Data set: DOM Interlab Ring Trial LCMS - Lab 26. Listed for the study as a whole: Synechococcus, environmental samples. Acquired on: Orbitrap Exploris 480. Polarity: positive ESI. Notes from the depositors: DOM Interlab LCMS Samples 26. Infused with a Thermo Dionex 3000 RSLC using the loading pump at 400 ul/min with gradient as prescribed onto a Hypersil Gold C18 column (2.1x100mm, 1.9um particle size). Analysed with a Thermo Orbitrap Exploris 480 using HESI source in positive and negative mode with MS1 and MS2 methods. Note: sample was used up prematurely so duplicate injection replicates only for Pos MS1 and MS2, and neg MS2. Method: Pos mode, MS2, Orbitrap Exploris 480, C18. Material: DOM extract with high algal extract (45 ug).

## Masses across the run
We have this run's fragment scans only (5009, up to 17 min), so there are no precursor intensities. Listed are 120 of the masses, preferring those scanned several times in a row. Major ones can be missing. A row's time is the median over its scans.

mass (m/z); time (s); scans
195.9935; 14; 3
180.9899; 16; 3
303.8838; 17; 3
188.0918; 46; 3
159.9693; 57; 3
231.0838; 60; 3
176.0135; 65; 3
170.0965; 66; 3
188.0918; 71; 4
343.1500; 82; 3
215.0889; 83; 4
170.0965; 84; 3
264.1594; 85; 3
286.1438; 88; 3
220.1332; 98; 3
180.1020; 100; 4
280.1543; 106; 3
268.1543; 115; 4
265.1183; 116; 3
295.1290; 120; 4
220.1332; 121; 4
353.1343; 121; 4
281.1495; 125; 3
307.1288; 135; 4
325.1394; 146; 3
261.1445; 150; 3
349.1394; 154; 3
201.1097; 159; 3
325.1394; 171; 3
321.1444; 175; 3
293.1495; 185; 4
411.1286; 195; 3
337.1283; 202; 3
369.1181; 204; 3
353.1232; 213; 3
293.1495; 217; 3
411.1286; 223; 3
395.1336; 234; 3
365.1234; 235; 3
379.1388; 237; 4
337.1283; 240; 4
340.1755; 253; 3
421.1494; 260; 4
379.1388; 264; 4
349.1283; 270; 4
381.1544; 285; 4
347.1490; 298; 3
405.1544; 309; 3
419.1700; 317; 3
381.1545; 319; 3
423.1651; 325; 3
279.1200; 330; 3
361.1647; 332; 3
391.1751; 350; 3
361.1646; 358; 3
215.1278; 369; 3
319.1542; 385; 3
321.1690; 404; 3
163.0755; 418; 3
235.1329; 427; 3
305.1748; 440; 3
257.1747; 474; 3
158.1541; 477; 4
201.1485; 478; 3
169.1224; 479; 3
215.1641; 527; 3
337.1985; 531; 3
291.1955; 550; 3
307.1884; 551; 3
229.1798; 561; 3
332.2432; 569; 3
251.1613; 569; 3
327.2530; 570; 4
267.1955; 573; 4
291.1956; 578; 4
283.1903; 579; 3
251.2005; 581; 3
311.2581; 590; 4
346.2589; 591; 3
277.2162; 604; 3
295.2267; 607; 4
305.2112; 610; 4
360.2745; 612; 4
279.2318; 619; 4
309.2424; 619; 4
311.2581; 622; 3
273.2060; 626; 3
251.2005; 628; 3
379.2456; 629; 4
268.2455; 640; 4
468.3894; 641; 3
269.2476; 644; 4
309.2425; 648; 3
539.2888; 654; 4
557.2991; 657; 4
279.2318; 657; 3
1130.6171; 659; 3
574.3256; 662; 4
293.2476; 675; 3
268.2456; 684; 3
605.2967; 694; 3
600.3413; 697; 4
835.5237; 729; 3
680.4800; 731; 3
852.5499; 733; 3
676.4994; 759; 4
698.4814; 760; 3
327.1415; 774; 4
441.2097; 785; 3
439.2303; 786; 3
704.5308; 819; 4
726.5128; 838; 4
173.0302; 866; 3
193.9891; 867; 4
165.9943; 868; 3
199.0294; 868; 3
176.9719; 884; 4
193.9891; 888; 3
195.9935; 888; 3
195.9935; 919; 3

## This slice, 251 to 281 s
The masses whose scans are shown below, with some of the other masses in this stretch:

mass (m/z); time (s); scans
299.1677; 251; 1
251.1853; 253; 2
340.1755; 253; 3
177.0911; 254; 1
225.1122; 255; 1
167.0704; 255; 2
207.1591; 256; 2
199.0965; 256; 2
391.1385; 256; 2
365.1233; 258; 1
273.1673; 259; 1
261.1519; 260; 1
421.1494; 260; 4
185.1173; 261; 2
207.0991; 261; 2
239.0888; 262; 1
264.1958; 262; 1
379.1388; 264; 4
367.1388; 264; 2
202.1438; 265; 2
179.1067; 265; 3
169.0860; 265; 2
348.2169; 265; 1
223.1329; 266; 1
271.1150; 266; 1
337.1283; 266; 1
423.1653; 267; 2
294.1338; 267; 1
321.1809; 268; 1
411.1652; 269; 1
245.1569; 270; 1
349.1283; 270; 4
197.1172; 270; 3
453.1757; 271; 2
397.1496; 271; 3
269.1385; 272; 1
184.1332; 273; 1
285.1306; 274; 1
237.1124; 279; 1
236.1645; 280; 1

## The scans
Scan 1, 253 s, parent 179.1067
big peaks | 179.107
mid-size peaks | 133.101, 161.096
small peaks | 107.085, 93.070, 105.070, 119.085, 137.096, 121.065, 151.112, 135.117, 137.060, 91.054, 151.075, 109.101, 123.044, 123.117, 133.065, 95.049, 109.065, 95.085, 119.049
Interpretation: The ion is C11H15O2+. (p = 1.00).
Peak assignments: 91.054: C7H7+ (loss of C4H8O2) | 93.070: C7H9+ (loss of C4H6O2) | 95.049: C6H7O+ (loss of C5H8O) | 105.070: C8H9+ (loss of C3H6O2) | 107.085: C8H11+ (loss of C3H4O2) | 109.101: C8H13+ (loss of C3H2O2) | 119.085: C9H11+ (loss of C2H4O2) | 121.065: C8H9O+ (loss of C3H6O) | 123.044: C7H7O2+ (loss of C4H8) | 123.117: C9H15+ (loss of C2O2) | 133.065: C9H9O+ (loss of C2H6O) | 133.101: C10H13+ (loss of CH2O2) | 135.117: C10H15+ (loss of CO2) | 137.060: C8H9O2+ (loss of C3H6) | 137.096: C9H13O+ (loss of C2H2O) | 151.075: C9H11O2+ (loss of C2H4) | 151.112: C10H15O+ (loss of CO) | 161.096: C11H13O+ (loss of H2O) | 179.107: C11H15O2+ (precursor)

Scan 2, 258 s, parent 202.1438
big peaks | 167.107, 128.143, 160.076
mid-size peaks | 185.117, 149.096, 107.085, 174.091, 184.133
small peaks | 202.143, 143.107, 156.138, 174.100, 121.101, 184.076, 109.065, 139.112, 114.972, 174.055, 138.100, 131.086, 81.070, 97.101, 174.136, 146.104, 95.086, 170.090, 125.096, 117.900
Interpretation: The ion is C10H20NO3+. (p = 0.98).
Peak assignments: 107.085: C8H11+ | 109.065: C7H9O+ | 139.112: C9H15O+ (loss of CH5NO2) | 143.107: C8H15O2+ (loss of C2H5NO) | 149.096: C10H13O+ (loss of 2 H2O + NH3) | 156.138: C9H18NO+ (loss of CH2O2) | 167.107: C10H15O2+ (loss of H2O + NH3) | 184.133: C10H18NO2+ (loss of H2O) | 185.117: C10H17O3+ (loss of NH3) | 202.143: C10H20NO3+ (precursor)

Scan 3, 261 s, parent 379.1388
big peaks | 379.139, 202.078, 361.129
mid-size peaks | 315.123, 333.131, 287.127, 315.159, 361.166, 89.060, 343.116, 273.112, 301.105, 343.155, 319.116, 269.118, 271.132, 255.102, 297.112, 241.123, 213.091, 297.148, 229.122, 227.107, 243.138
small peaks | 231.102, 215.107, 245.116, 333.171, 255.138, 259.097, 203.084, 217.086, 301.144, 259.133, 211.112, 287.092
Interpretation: Likely formula C19H22O8 ([M+H]+, ion C19H23O8+). (p = 0.83).
Peak assignments: 89.060: C4H9O2+ | 211.112: C15H15O+ | 213.091: C14H13O2+ | 215.107: C14H15O2+ | 217.086: C13H13O3+ | 227.107: C15H15O2+ | 229.122: C15H17O2+ | 231.102: C14H15O3+ | 241.123: C16H17O2+ | 243.138: C16H19O2+ | 245.116: C15H17O3+ | 255.102: C16H15O3+ | 255.138: C17H19O2+ | 259.097: C15H15O4+ | 259.133: C16H19O3+ | 269.118: C17H17O3+ | 271.132: C17H19O3+ | 273.112: C16H17O4+ | 287.092: C16H15O5+ (loss of C3H8O3) | 287.127: C17H19O4+ (loss of C2H4O4) | 297.112: C18H17O4+ | 301.144: C18H21O4+ (loss of CH2O4) | 315.123: C18H19O5+ (loss of CH2O2 + H2O) | 379.139: C19H23O8+ (precursor)

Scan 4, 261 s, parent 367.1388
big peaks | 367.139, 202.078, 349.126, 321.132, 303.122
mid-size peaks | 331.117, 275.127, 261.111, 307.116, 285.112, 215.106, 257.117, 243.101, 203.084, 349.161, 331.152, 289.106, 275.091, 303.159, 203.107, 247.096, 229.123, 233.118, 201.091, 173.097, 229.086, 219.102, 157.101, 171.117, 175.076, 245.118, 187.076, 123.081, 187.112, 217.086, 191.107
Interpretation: Likely formula C18H22O8 ([M+H]+, ion C18H23O8+). (p = 0.87).
Peak assignments: 157.101: C12H13+ | 171.117: C13H15+ | 173.097: C12H13O+ | 175.076: C11H11O2+ | 187.076: C12H11O2+ | 187.112: C13H15O+ | 191.107: C12H15O2+ | 201.091: C13H13O2+ | 203.107: C13H15O2+ | 215.106: C14H15O2+ | 217.086: C13H13O3+ | 219.102: C13H15O3+ | 229.086: C14H13O3+ | 229.123: C15H17O2+ | 233.118: C14H17O3+ | 243.101: C15H15O3+ | 245.118: C15H17O3+ | 247.096: C14H15O4+ | 257.117: C16H17O3+ | 261.111: C15H17O4+ | 275.091: C15H15O5+ (loss of C3H8O3) | 275.127: C16H19O4+ (loss of C2H4O4) | 285.112: C17H17O4+ | 289.106: C16H17O5+ (loss of C2H6O3) | 303.122: C17H19O5+ (loss of CH2O2 + H2O) | 367.139: C18H23O8+ (precursor)

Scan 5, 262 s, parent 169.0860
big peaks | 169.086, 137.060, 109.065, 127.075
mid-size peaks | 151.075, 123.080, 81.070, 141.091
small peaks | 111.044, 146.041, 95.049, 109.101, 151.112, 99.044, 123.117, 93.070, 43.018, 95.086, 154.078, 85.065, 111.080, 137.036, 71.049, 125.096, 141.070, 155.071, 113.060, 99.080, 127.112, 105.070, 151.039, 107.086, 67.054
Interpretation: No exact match. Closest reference: Vanylglycol, COc1cc(C(O)CO)ccc1O ([M+H-H2O]+ 167.0703), shifted by +2.0157 (+H2). Ion formula C9H13O3+. Reads as two more hydrogens (a reduced form). The scaffold is a hypothesis.
Peak assignments: 81.070: C6H9+ (loss of C3H4O3) | 93.070: C7H9+ (loss of C2H4O3) | 95.049: C6H7O+ (loss of C3H6O2) | 109.065: C7H9O+ (loss of C2H4O2) | 111.044: C6H7O2+ (loss of C3H6O) | 113.060: C6H9O2+ (loss of C3H4O) | 127.075: C7H11O2+ (loss of C2H2O) | 137.060: C8H9O2+ (loss of CH4O) | 151.075: C9H11O2+ (loss of H2O) | 155.071: C8H11O3+ (loss of CH2) | 169.086: C9H13O3+ (precursor)

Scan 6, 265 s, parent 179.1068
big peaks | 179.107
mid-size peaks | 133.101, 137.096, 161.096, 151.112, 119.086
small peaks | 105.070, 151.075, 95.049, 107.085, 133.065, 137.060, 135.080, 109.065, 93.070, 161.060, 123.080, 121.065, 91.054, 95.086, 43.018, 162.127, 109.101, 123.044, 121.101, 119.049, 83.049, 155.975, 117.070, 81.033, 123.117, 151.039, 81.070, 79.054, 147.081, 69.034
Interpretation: The ion is C11H15O2+. (p = 1.00). Class: Organooxygen compounds.
Peak assignments: 43.018: C2H3O+ | 69.034: C4H5O+ | 79.054: C6H7+ | 81.033: C5H5O+ (loss of C6H10O) | 81.070: C6H9+ (loss of C5H6O2) | 83.049: C5H7O+ (loss of C6H8O) | 91.054: C7H7+ (loss of C4H8O2) | 93.070: C7H9+ (loss of C4H6O2) | 95.049: C6H7O+ (loss of C5H8O) | 95.086: C7H11+ (loss of C4H4O2) | 105.070: C8H9+ (loss of C3H6O2) | 107.085: C8H11+ (loss of C3H4O2) | 109.065: C7H9O+ (loss of C4H6O) | 109.101: C8H13+ (loss of C3H2O2) | 117.070: C9H9+ (loss of C2H6O2) | 119.049: C8H7O+ (loss of C3H8O) | 119.086: C9H11+ (loss of C2H4O2) | 121.065: C8H9O+ (loss of C3H6O) | 123.044: C7H7O2+ (loss of C4H8) | 123.117: C9H15+ (loss of C2O2) | 133.065: C9H9O+ (loss of C2H6O) | 133.101: C10H13+ (loss of CH2O2) | 135.080: C9H11O+ (loss of C2H4O) | 137.060: C8H9O2+ (loss of C3H6) | 137.096: C9H13O+ (loss of C2H2O) | 147.081: C10H11O+ (loss of CH4O) | 151.075: C9H11O2+ (loss of C2H4) | 151.112: C10H15O+ (loss of CO) | 161.096: C11H13O+ (loss of H2O) | 179.107: C11H15O2+ (precursor)

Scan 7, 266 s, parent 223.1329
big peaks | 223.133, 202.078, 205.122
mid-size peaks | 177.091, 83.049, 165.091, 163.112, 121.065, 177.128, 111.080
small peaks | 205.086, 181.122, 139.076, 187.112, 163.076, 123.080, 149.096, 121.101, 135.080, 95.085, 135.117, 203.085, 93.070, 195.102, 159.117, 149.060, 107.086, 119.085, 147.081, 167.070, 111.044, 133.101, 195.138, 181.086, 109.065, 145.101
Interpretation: Likely formula C13H18O3 ([M+H]+, ion C13H19O3+). (p = 0.78).
Peak assignments: 83.049: C5H7O+ | 93.070: C7H9+ | 95.085: C7H11+ | 107.086: C8H11+ | 109.065: C7H9O+ | 111.044: C6H7O2+ | 111.080: C7H11O+ | 119.085: C9H11+ | 121.065: C8H9O+ | 133.101: C10H13+ (loss of C3H6O3) | 135.080: C9H11O+ (loss of C4H8O2) | 135.117: C10H15+ (loss of C3H4O3) | 139.076: C8H11O2+ (loss of C5H8O) | 145.101: C11H13+ (loss of C2H6O3) | 147.081: C10H11O+ (loss of C3H8O2) | 149.060: C9H9O2+ (loss of C4H10O) | 149.096: C10H13O+ (loss of C3H6O2) | 159.117: C12H15+ (loss of CH2O2 + H2O) | 163.076: C10H11O2+ (loss of C3H8O) | 163.112: C11H15O+ (loss of C2H4O2) | 165.091: C10H13O2+ (loss of C3H6O) | 167.070: C9H11O3+ (loss of C4H8) | 177.091: C11H13O2+ (loss of C2H6O) | 177.128: C12H17O+ (loss of CH2O2) | 181.086: C10H13O3+ (loss of C3H6) | 181.122: C11H17O2+ (loss of C2H2O) | 187.112: C13H15O+ (loss of 2 H2O) | 195.102: C11H15O3+ (loss of C2H4) | 195.138: C12H19O2+ (loss of CO) | 205.122: C13H17O2+ (loss of H2O) | 223.133: C13H19O3+ (precursor)

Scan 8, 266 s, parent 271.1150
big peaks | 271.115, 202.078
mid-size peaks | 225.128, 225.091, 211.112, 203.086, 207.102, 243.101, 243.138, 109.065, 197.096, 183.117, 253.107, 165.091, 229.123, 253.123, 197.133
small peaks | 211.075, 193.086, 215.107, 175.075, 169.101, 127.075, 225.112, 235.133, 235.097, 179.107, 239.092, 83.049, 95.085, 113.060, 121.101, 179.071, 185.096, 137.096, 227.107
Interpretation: Best ion formula, uncertain: C11H20NaO6+. This spectrum alone may not be enough to confirm it.

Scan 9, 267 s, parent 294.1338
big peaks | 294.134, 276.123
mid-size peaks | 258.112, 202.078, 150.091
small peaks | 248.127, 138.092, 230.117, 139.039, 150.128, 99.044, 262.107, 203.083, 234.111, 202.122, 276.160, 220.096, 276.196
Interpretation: Likely formula C15H19NO5 ([M+H]+, ion C15H20NO5+). (p = 0.80).
Peak assignments: 99.044: C5H7O2+ | 138.092: C8H12NO+ | 139.039: C7H7O3+ | 150.091: C9H12NO+ | 150.128: C10H16N+ | 202.122: C13H16NO+ (loss of C2H4O4) | 230.117: C14H16NO2+ (loss of CH2O2 + H2O) | 234.111: C13H16NO3+ (loss of C2H4O2) | 258.112: C15H16NO3+ (loss of 2 H2O) | 262.107: C14H16NO4+ (loss of CH4O) | 276.123: C15H18NO4+ (loss of H2O) | 294.134: C15H20NO5+ (precursor)

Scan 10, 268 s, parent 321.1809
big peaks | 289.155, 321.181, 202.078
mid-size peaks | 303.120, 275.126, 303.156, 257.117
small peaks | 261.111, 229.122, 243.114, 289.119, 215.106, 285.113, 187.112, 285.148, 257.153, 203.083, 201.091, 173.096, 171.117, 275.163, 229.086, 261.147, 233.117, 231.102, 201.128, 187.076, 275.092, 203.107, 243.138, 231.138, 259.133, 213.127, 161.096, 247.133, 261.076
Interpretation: Likely formula C17H24N2O4 ([M+H]+, ion C17H25N2O4+). This scan alone may not settle the call. (p = 0.84).
Peak assignments: 161.096: C11H13O+ | 171.117: C13H15+ | 173.096: C12H13O+ | 187.076: C12H11O2+ | 187.112: C13H15O+ | 201.091: C13H13O2+ | 201.128: C14H17O+ | 203.107: C13H15O2+ | 213.127: C15H17O+ | 215.106: C14H15O2+ | 229.086: C14H13O3+ | 229.122: C15H17O2+ (loss of C2H8N2O2) | 231.102: C14H15O3+ (loss of C3H10N2O) | 231.138: C15H19O2+ (loss of C2H6N2O2) | 233.117: C14H17O3+ (loss of C3H8N2O) | 243.138: C16H19O2+ (loss of CH6N2O2) | 247.133: C15H19O3+ (loss of C2H6N2O) | 257.117: C16H17O3+ | 259.133: C16H19O3+ (loss of CH6N2O) | 289.155: C16H21N2O3+ (loss of CH4O) | 321.181: C17H25N2O4+ (precursor)

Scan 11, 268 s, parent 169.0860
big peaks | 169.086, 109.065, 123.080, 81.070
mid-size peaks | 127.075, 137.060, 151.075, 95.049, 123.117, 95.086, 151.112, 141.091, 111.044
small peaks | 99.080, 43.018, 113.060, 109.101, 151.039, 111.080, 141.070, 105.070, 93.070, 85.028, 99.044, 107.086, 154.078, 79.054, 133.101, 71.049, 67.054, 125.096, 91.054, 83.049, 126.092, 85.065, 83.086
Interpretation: Likely formula C9H12O3 ([M+H]+, ion C9H13O3+). (p = 0.80).
Chance of each structure for C9H12O3 [M+H]+: 3-methyl-2-(3-oxobutyl)-2H-furan-5-one, CC(=O)CCC1OC(=O)C=C1C, p=27% | 3,5-dimethyl-5-(2-oxopropyl)furan-2-one, CC(=O)CC1(C)C=C(C)C(=O)O1, p=14% | CC(=O)CCC1=C(C)COC1=O (in silico), p=5% | other, p=54%
Peak assignments: 43.018: C2H3O+ | 79.054: C6H7+ (loss of C3H6O3) | 81.070: C6H9+ (loss of C3H4O3) | 85.028: C4H5O2+ (loss of C5H8O) | 93.070: C7H9+ (loss of C2H4O3) | 95.049: C6H7O+ (loss of C3H6O2) | 95.086: C7H11+ (loss of C2H2O3) | 99.044: C5H7O2+ (loss of C4H6O) | 99.080: C6H11O+ (loss of C3H2O2) | 105.070: C8H9+ (loss of CH2O2 + H2O) | 107.086: C8H11+ (loss of CH2O3) | 109.065: C7H9O+ (loss of C2H4O2) | 111.044: C6H7O2+ (loss of C3H6O) | 111.080: C7H11O+ (loss of C2H2O2) | 113.060: C6H9O2+ (loss of C3H4O) | 127.075: C7H11O2+ (loss of C2H2O) | 137.060: C8H9O2+ (loss of CH4O) | 141.091: C8H13O2+ (loss of CO) | 151.075: C9H11O2+ (loss of H2O) | 169.086: C9H13O3+ (precursor)

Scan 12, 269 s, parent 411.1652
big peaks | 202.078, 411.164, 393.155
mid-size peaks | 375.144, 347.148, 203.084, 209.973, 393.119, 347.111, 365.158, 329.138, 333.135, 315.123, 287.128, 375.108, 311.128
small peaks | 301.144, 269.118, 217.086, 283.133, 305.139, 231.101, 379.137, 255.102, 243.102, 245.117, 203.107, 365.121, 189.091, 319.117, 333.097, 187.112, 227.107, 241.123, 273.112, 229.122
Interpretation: Likely formula C20H26O9 ([M+H]+, ion C20H27O9+). (p = 0.84).
Peak assignments: 187.112: C13H15O+ | 189.091: C12H13O2+ | 203.107: C13H15O2+ | 217.086: C13H13O3+ | 227.107: C15H15O2+ | 229.122: C15H17O2+ | 231.101: C14H15O3+ | 241.123: C16H17O2+ | 243.102: C15H15O3+ | 245.117: C15H17O3+ | 269.118: C17H17O3+ | 273.112: C16H17O4+ | 283.133: C18H19O3+ | 287.128: C17H19O4+ | 301.144: C18H21O4+ | 305.139: C17H21O5+ | 311.128: C19H19O4+ | 315.123: C18H19O5+ | 319.117: C17H19O6+ (loss of C3H8O3) | 329.138: C19H21O5+ | 333.097: C17H17O7+ | 375.144: C20H23O7+ (loss of 2 H2O) | 393.155: C20H25O8+ (loss of H2O) | 411.164: C20H27O9+ (precursor)

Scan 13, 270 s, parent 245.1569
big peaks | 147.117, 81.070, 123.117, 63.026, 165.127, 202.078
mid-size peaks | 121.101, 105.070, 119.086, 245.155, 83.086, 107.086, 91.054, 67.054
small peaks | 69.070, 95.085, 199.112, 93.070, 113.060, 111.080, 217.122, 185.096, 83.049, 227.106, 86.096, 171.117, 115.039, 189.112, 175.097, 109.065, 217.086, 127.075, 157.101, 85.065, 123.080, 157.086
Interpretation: Tentative formulas, best first: C13H25O2S+, score 0.57. Assuming C13H25O2S+: fragments: 165.127 C11H17O+, 147.117 C11H15+, 127.075 C7H11O2+, 123.117 C9H15+, 119.086 C9H11+, 113.060 C6H9O2+, 111.080 C7H11O+, 109.065 C7H9O+, 107.086 C8H11+, 105.070 C8H9+, 95.085 C7H11+, 93.070 C7H9+, 91.054 C7H7+, 85.065 C5H9O+, 83.086 C6H11+, 83.049 C5H7O+, 81.070 C6H9+, 69.070 C5H9+, 67.054 C5H7+, 63.026 C2H7S+. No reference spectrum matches.

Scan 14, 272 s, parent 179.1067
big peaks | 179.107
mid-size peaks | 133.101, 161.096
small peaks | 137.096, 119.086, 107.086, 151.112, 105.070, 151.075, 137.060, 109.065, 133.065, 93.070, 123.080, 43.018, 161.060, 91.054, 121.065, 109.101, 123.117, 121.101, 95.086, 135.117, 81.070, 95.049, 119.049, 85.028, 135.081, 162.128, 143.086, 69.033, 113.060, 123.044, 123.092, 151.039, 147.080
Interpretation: The ion is C11H15O2+. (p = 1.00).
Peak assignments: 43.018: C2H3O+ | 69.033: C4H5O+ | 81.070: C6H9+ (loss of C5H6O2) | 85.028: C4H5O2+ (loss of C7H10) | 91.054: C7H7+ (loss of C4H8O2) | 93.070: C7H9+ (loss of C4H6O2) | 95.049: C6H7O+ (loss of C5H8O) | 95.086: C7H11+ (loss of C4H4O2) | 105.070: C8H9+ (loss of C3H6O2) | 107.086: C8H11+ (loss of C3H4O2) | 109.065: C7H9O+ (loss of C4H6O) | 109.101: C8H13+ (loss of C3H2O2) | 113.060: C6H9O2+ (loss of C5H6) | 119.049: C8H7O+ (loss of C3H8O) | 119.086: C9H11+ (loss of C2H4O2) | 121.065: C8H9O+ (loss of C3H6O) | 123.044: C7H7O2+ (loss of C4H8) | 123.117: C9H15+ (loss of C2O2) | 133.065: C9H9O+ (loss of C2H6O) | 133.101: C10H13+ (loss of CH2O2) | 135.081: C9H11O+ (loss of C2H4O) | 135.117: C10H15+ (loss of CO2) | 137.060: C8H9O2+ (loss of C3H6) | 137.096: C9H13O+ (loss of C2H2O) | 143.086: C11H11+ (loss of 2 H2O) | 147.080: C10H11O+ (loss of CH4O) | 151.075: C9H11O2+ (loss of C2H4) | 151.112: C10H15O+ (loss of CO) | 161.096: C11H13O+ (loss of H2O) | 179.107: C11H15O2+ (precursor)

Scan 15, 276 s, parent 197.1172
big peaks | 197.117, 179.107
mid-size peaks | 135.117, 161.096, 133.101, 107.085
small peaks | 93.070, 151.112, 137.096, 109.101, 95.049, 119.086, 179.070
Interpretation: Loliolide, C11H16O3, [M+H]+, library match (level 2). SMILES CC1(C)CC(O)CC2(C)OC(=O)C=C12. Class: Benzofurans.
Peak assignments: 93.070: C7H9+ | 95.049: C6H7O+ | 107.085: C8H11+ (loss of C3H6O3) | 109.101: C8H13+ (loss of C3H4O3) | 119.086: C9H11+ (loss of C2H6O3) | 133.101: C10H13+ (loss of CH2O2 + H2O) | 135.117: C10H15+ (loss of CH2O3) | 137.096: C9H13O+ (loss of C2H4O2) | 151.112: C10H15O+ (loss of CH2O2) | 161.096: C11H13O+ (loss of 2 H2O) | 179.107: C11H15O2+ (loss of H2O) | 197.117: C11H17O3+ (precursor)

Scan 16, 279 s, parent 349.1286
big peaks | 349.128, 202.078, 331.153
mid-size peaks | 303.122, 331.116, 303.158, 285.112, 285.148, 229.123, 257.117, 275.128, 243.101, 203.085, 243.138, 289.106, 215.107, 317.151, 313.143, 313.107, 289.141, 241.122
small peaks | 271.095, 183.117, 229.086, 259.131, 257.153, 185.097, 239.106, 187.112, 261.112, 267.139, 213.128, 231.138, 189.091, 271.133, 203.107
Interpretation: The ion is C18H21O7+. (p = 1.00).
Peak assignments: 183.117: C14H15+ | 185.097: C13H13O+ | 187.112: C13H15O+ | 189.091: C12H13O2+ | 203.107: C13H15O2+ | 213.128: C15H17O+ | 215.107: C14H15O2+ | 229.086: C14H13O3+ | 229.123: C15H17O2+ | 231.138: C15H19O2+ | 239.106: C16H15O2+ | 241.122: C16H17O2+ | 243.101: C15H15O3+ | 243.138: C16H19O2+ | 257.117: C16H17O3+ (loss of C2H4O4) | 261.112: C15H17O4+ (loss of C3H4O3) | 271.133: C17H19O3+ (loss of CH2O4) | 275.128: C16H19O4+ (loss of C2H2O3) | 285.112: C17H17O4+ (loss of CH2O2 + H2O) | 303.122: C17H19O5+ (loss of CH2O2) | 313.107: C18H17O5+ (loss of 2 H2O) | 349.128: C18H21O7+ (precursor)

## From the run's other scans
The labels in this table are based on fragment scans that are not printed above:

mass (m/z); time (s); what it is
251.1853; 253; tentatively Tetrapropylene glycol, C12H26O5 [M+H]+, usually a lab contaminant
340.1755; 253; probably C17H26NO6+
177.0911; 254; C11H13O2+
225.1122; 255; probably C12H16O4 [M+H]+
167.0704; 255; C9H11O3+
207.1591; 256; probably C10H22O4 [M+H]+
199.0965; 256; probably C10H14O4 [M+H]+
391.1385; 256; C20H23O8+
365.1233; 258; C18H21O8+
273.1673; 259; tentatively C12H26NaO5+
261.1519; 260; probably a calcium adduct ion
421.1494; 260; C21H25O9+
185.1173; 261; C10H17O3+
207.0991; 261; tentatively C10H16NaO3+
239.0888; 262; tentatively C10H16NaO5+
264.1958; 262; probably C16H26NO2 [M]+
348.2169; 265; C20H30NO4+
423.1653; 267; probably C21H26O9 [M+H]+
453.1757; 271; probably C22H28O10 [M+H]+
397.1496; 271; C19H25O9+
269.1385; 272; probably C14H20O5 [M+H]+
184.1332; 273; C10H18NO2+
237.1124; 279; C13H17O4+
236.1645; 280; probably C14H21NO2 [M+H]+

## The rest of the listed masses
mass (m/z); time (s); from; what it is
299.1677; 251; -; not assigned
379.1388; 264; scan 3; probably C19H22O8 [M+H]+
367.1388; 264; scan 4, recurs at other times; probably C18H22O8 [M+H]+ (perhaps background, or a peak's tail)
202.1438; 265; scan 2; C10H20NO3+
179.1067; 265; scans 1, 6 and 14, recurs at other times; C11H15O2+ (perhaps background, or a peak's tail)
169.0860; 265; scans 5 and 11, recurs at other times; probably C9H12O3 [M+H]+ (perhaps background, or a peak's tail)
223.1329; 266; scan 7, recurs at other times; probably C13H18O3 [M+H]+ (perhaps background, or a peak's tail)
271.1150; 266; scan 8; tentatively C11H20NaO6+
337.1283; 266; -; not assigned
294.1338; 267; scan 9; probably C15H19NO5 [M+H]+
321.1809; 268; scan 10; probably C17H24N2O4 [M+H]+
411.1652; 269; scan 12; probably C20H26O9 [M+H]+
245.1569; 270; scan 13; not assigned
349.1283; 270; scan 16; C18H21O7+
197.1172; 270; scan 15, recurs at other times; putatively Loliolide, C11H16O3 [M+H]+ (perhaps background, or a peak's tail)
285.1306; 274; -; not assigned